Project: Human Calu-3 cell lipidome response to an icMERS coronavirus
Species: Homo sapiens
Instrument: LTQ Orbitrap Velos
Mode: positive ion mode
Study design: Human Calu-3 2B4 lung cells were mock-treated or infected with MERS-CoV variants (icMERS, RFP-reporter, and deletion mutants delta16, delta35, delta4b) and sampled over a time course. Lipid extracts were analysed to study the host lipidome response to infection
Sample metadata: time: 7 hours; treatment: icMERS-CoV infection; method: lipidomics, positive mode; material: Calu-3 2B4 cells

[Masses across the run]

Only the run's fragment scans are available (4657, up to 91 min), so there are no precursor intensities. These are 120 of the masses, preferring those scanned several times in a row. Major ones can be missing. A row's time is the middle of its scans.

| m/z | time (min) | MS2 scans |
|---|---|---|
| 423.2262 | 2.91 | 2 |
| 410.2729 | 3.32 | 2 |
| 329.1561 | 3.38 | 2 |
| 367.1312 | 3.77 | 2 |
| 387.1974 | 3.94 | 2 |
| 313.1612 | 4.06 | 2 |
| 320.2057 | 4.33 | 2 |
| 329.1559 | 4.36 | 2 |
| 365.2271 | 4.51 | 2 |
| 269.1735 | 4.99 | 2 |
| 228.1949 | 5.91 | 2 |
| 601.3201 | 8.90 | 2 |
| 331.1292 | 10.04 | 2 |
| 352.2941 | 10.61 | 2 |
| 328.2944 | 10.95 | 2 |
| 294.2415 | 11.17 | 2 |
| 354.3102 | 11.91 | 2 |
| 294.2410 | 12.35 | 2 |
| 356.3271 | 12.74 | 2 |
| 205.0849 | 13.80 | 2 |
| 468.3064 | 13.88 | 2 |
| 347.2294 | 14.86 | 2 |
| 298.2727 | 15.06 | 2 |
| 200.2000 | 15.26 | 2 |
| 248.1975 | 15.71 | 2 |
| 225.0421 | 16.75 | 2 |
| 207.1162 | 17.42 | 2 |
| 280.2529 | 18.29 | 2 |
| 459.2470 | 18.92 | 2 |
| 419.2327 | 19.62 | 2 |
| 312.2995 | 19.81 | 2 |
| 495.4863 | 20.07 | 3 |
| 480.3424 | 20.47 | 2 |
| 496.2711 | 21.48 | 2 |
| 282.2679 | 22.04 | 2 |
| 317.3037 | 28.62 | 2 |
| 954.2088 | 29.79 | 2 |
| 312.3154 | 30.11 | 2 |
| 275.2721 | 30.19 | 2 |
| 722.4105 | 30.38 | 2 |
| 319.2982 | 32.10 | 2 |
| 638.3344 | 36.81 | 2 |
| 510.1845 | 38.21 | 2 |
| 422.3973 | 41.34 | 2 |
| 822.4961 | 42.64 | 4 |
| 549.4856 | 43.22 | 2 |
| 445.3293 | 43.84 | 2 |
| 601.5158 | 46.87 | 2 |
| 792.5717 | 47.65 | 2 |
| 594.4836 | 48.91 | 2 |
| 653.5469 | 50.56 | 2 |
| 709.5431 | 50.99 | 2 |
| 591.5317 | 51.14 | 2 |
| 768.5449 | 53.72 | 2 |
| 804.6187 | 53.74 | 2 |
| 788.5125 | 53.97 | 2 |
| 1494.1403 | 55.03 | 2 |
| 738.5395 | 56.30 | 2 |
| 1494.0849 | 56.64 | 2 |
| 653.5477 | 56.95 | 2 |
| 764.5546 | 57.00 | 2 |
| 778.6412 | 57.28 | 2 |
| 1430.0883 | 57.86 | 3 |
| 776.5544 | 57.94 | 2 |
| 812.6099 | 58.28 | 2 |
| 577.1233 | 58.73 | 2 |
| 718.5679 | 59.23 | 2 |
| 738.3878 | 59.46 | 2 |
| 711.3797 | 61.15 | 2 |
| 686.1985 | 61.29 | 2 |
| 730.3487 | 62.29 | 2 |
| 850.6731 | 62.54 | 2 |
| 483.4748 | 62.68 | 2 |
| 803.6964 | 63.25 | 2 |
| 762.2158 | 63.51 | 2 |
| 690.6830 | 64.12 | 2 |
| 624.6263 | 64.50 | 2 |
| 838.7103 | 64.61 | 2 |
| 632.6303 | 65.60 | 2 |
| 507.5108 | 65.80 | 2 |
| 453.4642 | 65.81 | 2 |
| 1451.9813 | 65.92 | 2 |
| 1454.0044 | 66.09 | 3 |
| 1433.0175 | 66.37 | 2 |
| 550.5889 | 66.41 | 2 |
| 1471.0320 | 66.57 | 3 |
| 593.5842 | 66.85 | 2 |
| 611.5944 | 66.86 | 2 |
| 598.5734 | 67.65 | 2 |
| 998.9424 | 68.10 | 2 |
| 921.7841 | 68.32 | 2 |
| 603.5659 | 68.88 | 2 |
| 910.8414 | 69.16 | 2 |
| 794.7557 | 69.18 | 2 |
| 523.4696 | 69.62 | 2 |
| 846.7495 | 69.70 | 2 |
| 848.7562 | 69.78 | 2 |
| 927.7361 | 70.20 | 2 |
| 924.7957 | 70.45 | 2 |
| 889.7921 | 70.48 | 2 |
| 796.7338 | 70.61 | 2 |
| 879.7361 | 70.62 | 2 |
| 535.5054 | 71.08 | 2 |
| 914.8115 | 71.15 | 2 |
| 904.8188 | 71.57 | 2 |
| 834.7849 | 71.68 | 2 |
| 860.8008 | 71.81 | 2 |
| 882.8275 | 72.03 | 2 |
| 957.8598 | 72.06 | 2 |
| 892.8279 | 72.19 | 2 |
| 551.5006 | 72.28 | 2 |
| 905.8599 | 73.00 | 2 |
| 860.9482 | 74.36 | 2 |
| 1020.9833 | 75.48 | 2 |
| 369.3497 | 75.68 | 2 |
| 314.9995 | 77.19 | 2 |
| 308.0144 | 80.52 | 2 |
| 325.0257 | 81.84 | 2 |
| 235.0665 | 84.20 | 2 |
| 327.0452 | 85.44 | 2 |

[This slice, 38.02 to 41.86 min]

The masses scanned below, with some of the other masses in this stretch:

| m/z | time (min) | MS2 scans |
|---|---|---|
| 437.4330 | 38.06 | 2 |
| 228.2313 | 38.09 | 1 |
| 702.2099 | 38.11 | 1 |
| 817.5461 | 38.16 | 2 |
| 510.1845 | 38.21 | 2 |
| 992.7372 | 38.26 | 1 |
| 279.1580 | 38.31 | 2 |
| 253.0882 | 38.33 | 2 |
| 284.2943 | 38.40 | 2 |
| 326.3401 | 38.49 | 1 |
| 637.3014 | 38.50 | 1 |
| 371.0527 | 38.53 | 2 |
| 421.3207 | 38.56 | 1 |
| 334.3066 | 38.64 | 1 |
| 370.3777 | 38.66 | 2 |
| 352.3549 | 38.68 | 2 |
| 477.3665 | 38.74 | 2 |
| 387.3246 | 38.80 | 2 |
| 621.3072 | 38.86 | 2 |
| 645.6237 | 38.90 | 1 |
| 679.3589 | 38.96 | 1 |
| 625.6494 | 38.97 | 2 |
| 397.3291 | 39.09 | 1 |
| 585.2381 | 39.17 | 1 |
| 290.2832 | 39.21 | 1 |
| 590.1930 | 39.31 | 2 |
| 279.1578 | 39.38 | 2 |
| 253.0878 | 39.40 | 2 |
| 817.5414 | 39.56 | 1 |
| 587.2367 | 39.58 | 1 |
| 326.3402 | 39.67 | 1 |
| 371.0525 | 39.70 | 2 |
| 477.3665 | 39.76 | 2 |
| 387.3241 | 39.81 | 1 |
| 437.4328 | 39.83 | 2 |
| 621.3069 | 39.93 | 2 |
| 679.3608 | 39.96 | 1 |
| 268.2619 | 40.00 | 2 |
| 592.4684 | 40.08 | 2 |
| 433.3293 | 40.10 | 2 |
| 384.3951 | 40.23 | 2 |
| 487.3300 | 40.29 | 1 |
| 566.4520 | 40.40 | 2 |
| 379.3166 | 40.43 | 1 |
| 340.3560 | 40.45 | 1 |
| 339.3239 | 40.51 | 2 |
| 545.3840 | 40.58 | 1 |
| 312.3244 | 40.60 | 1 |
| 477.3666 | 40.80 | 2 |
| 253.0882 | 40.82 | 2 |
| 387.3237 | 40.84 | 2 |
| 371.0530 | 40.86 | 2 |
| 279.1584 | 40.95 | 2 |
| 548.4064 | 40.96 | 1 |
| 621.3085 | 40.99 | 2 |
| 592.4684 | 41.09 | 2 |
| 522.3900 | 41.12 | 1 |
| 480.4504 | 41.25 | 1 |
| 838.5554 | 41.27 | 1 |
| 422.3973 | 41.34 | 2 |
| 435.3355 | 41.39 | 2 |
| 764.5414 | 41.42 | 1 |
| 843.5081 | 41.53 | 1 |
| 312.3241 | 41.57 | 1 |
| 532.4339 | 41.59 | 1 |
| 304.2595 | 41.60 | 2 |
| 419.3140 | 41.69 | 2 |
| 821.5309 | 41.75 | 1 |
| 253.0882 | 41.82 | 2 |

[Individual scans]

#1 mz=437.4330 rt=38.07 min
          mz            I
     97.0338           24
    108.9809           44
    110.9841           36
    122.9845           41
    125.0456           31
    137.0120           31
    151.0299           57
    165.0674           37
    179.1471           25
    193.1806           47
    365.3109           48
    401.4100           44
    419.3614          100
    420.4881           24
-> Composition C29H57O2+; not identified further. This scan alone may not settle the call. Some main peaks are unassigned, so the spectrum may be mixed.

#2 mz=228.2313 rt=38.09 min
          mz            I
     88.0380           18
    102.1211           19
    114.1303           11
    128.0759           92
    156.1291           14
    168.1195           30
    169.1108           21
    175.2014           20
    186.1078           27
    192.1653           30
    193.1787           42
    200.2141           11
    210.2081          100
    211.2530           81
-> Best ion formula, uncertain: C14H30NO+. This scan alone may not settle the call. Some main peaks are unassigned, so the spectrum may be mixed.

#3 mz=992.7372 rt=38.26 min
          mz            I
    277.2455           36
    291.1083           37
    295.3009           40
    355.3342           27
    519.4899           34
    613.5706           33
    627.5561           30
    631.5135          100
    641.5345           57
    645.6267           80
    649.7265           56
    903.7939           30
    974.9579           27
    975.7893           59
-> Best ion formula, uncertain: C57H102NO12+. This scan alone may not settle the call.

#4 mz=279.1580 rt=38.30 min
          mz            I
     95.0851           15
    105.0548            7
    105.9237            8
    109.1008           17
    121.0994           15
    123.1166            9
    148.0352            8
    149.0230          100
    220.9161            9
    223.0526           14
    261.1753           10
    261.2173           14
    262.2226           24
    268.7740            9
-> Likely formula C16H22O4 ([M+H]+, ion C16H23O4+).
Structure candidates for C16H22O4 [M+H]+, most likely first:
  0.13 Dibutyl phthalate, CCCCOC(=O)c1ccccc1C(=O)OCCCC
  0.03 Diisobutyl phthalate, CC(C)COC(=O)c1ccccc1C(=O)OCC(C)C
  0.84 not listed
Fragment ions:
  m/z 95.0851 C7H11+
  m/z 105.0548 C4H9O3+
  m/z 109.1008 C8H13+
  m/z 123.1166 C9H15+
  m/z 149.0230 C8H5O3+

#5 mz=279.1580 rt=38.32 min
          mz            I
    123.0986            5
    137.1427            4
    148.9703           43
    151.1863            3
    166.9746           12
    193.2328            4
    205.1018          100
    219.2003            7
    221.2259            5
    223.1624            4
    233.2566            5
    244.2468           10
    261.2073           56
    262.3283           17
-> Composition C16H23O4+; not identified further. This scan alone may not settle the call. Some main peaks are unassigned, so the spectrum may be mixed.

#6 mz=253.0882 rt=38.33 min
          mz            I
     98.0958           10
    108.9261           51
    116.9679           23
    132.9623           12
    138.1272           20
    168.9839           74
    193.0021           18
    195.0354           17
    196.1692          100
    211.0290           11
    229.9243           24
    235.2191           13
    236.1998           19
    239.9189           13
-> No formula scored well. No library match.

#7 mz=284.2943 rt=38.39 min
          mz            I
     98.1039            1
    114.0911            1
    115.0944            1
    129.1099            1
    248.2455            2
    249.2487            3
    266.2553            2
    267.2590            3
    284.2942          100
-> Best ion formula, uncertain: C18H38NO+.

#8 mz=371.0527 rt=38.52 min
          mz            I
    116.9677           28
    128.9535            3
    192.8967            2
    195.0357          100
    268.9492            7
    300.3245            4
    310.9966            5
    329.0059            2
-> Likely metal adduct ion.

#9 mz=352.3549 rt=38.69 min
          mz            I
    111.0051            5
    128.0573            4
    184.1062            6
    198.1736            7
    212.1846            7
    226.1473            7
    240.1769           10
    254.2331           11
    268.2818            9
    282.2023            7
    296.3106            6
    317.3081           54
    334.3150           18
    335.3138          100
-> Composition C23H46NO+; not identified further. This scan alone may not settle the call. Some main peaks are unassigned, so the spectrum may be mixed.

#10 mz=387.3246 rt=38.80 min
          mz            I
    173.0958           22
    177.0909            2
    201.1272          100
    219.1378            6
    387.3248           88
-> Best ion formula, uncertain: C26H43O2+.
Fragment ions:
  m/z 173.0958 C12H13O+
  m/z 201.1272 C14H17O+
  m/z 219.1378 C14H19O2+
  m/z 387.3248 C26H43O2+ precursor

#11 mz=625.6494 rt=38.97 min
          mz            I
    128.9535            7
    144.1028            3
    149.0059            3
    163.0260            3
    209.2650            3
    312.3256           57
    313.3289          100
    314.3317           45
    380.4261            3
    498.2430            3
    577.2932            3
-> Best ion formula, uncertain: C40H83N2O2+. What was isolated is the M+2 isotope of that ion.

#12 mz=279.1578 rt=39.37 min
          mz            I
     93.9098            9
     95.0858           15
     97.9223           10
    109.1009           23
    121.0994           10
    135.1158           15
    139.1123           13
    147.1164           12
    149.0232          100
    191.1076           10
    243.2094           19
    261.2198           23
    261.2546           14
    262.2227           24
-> Likely formula C16H22O4 ([M+H]+, ion C16H23O4+).
Structure candidates for C16H22O4 [M+H]+, most likely first:
  0.12 Dibutyl phthalate, CCCCOC(=O)c1ccccc1C(=O)OCCCC
  0.04 Diisobutyl phthalate, CC(C)COC(=O)c1ccccc1C(=O)OCC(C)C
  0.03 Octyl hydrogen phthalate, CCCCCCCCOC(=O)c1ccccc1C(=O)O
  0.81 not listed
Fragment ions:
  m/z 95.0858 C7H11+
  m/z 109.1009 C8H13+
  m/z 135.1158 C10H15+
  m/z 139.1123 C9H15O+
  m/z 147.1164 C11H15+
  m/z 149.0232 C8H5O3+

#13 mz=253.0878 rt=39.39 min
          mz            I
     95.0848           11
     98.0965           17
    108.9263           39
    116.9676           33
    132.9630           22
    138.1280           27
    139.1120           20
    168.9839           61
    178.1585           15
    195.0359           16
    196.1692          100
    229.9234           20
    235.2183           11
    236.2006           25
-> Small ions: 139.1120 C9H15O+, 95.0848 C7H11+. No formula scored well. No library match.

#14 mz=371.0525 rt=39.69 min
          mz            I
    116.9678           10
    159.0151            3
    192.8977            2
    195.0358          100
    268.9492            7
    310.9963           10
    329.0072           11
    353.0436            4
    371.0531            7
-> Likely metal adduct ion. This scan alone may not settle the call.

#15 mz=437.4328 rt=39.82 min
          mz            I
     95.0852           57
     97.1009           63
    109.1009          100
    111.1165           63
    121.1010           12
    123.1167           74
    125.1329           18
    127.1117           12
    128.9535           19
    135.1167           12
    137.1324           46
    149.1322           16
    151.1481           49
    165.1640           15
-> Likely formula C29H56O2 ([M+H]+, ion C29H57O2+).
Fragment ions:
  m/z 95.0852 C7H11+
  m/z 97.1009 C7H13+
  m/z 109.1009 C8H13+
  m/z 111.1165 C8H15+
  m/z 121.1010 C9H13+
  m/z 123.1167 C9H15+
  m/z 125.1329 C9H17+
  m/z 127.1117 C8H15O+
  m/z 135.1167 C10H15+
  m/z 137.1324 C10H17+
  m/z 149.1322 C11H17+
  m/z 151.1481 C11H19+
  m/z 165.1640 C12H21+

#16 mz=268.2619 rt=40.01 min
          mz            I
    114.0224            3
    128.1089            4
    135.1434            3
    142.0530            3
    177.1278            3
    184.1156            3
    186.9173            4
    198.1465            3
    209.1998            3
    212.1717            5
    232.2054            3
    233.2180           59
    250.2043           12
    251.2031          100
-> Composition C17H34NO+; not identified further. This scan alone may not settle the call. Some main peaks are unassigned, so the spectrum may be mixed.

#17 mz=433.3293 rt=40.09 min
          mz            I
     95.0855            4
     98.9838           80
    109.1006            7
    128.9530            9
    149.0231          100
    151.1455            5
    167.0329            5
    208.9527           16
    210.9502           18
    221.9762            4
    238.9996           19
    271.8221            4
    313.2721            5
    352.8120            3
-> Best ion formula, uncertain: C27H45O4+.

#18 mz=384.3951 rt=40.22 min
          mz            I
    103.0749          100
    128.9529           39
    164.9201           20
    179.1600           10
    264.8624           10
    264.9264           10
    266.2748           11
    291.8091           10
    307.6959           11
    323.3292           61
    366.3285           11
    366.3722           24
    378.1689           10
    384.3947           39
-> Small ions: 103.0749 C5H11O2+. No formula scored well. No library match.

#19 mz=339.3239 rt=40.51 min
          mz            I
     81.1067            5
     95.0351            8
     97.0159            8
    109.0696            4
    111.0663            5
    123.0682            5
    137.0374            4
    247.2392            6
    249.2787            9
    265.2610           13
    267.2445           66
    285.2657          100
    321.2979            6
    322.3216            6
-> Best ion formula, uncertain: C22H43O2+. Some main peaks are unassigned, so the spectrum may be mixed.

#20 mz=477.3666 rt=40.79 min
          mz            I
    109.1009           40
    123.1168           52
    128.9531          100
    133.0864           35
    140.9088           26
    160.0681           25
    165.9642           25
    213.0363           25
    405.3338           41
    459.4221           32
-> Small ions: 133.0864 C6H13O3+, 123.1168 C9H15+, 109.1009 C8H13+. No formula scored well. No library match.

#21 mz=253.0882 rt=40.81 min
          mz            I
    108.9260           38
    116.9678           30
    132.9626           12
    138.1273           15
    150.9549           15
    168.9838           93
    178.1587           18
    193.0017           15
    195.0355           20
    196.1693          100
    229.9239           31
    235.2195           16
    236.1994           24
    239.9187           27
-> No formula scored well. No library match.

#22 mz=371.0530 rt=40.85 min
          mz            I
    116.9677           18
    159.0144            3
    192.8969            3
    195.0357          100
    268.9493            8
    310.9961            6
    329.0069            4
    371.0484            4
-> Likely metal adduct ion.

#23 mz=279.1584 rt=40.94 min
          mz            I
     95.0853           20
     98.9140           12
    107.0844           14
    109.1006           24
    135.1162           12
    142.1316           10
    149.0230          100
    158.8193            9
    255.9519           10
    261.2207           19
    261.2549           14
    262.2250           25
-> Likely formula C16H22O4 ([M+H]+, ion C16H23O4+).
Structure candidates for C16H22O4 [M+H]+, most likely first:
  0.13 Dibutyl phthalate, CCCCOC(=O)c1ccccc1C(=O)OCCCC
  0.03 Diisobutyl phthalate, CC(C)COC(=O)c1ccccc1C(=O)OCC(C)C
  0.84 not listed
Fragment ions:
  m/z 95.0853 C7H11+
  m/z 107.0844 C8H11+
  m/z 109.1006 C8H13+
  m/z 135.1162 C10H15+
  m/z 149.0230 C8H5O3+

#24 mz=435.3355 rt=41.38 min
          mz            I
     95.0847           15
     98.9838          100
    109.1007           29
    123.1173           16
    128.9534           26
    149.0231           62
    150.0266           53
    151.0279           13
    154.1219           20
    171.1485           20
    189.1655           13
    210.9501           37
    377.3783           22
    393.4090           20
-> Small ions: 123.1173 C9H15+, 109.1007 C8H13+. No formula scored well. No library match.

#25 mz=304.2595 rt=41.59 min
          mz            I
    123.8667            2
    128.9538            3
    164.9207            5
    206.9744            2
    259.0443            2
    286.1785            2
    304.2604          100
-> Composition C18H35NNaO+; not identified further. Another ion of the same compound would help confirm this.

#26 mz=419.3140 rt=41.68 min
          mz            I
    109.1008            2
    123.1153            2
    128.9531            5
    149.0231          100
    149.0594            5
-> Likely formula C26H42O4 ([M+H]+, ion C26H43O4+).
Fragment ions:
  m/z 149.0231 C8H5O3+
  m/z 149.0594 C9H9O2+

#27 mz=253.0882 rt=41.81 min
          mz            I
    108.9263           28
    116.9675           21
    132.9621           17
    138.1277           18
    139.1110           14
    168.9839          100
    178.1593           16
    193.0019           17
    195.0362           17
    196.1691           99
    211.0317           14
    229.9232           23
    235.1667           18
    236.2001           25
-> No formula scored well. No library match.

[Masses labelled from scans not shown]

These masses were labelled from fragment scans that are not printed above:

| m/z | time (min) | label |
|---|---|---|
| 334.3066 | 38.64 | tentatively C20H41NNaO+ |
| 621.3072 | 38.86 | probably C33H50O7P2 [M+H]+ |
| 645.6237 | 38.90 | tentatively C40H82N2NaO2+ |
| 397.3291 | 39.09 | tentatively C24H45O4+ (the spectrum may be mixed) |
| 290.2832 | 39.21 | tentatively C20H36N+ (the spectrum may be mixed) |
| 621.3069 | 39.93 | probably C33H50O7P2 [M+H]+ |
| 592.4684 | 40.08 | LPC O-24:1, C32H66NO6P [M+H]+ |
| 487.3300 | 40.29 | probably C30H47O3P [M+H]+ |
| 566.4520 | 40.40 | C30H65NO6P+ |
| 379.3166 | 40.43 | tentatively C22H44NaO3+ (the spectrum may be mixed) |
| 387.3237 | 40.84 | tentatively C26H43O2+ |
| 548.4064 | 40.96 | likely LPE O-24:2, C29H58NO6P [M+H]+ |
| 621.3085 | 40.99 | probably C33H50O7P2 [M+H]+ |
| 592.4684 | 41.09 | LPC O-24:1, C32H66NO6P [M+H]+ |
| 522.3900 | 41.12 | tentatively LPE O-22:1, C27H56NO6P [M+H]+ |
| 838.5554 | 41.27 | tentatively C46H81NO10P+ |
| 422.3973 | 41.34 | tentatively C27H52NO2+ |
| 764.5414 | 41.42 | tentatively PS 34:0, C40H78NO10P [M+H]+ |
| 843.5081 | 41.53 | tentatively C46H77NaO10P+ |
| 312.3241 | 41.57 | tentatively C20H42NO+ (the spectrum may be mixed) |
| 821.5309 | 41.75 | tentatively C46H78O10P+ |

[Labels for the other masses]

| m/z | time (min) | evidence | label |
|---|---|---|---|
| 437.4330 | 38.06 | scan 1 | probably C29H57O2+ (the spectrum may be mixed) |
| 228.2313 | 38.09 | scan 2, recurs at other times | tentatively C14H30NO+ (the spectrum may be mixed) (perhaps background, or a peak's tail) |
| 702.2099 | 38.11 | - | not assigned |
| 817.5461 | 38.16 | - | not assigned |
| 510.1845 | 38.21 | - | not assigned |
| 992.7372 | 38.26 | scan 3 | tentatively C57H102NO12+ |
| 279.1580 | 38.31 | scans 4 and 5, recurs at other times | probably C16H22O4 [M+H]+ (perhaps background, or a peak's tail) |
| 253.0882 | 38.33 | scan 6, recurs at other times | not assigned (perhaps background, or a peak's tail) |
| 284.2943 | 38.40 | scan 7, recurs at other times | tentatively C18H38NO+ (perhaps background, or a peak's tail) |
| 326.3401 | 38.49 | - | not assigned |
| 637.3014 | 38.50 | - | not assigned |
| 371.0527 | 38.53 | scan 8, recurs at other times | probably a metal adduct ion (perhaps background, or a peak's tail) |
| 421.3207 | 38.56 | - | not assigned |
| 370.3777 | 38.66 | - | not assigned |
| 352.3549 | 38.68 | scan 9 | probably C23H46NO+ (the spectrum may be mixed) |
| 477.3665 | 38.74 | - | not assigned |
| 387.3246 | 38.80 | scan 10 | tentatively C26H43O2+ |
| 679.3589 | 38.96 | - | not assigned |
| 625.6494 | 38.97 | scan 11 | perhaps an isotope peak of C40H83N2O2+ |
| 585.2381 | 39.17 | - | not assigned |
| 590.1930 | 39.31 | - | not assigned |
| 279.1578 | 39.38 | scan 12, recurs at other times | probably C16H22O4 [M+H]+ (perhaps background, or a peak's tail) |
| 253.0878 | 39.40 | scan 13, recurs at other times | not assigned (perhaps background, or a peak's tail) |
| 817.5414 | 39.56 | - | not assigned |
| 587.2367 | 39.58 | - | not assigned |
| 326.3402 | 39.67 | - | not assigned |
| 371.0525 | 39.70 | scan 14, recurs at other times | probably a metal adduct ion (perhaps background, or a peak's tail) |
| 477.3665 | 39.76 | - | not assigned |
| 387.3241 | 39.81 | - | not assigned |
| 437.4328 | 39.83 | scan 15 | probably C29H56O2 [M+H]+ |
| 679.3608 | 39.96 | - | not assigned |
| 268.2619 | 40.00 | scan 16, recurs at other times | probably C17H34NO+ (the spectrum may be mixed) (perhaps background, or a peak's tail) |
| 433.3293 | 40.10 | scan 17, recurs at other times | tentatively C27H45O4+ (perhaps background, or a peak's tail) |
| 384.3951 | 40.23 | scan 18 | not assigned |
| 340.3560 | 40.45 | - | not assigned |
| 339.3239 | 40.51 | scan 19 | tentatively C22H43O2+ (the spectrum may be mixed) |
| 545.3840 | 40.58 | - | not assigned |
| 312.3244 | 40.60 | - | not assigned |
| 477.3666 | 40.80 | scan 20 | not assigned |
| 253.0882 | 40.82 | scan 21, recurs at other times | not assigned (perhaps background, or a peak's tail) |
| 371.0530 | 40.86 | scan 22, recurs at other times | probably a metal adduct ion (perhaps background, or a peak's tail) |
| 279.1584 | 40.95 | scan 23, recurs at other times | probably C16H22O4 [M+H]+ (perhaps background, or a peak's tail) |
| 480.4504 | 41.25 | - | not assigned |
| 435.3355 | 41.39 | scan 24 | not assigned |
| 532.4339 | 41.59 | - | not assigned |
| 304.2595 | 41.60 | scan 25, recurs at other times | probably C18H35NNaO+ (perhaps background, or a peak's tail) |
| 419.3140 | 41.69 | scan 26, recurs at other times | probably C26H42O4 [M+H]+ (perhaps background, or a peak's tail) |
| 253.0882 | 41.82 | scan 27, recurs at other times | not assigned (perhaps background, or a peak's tail) |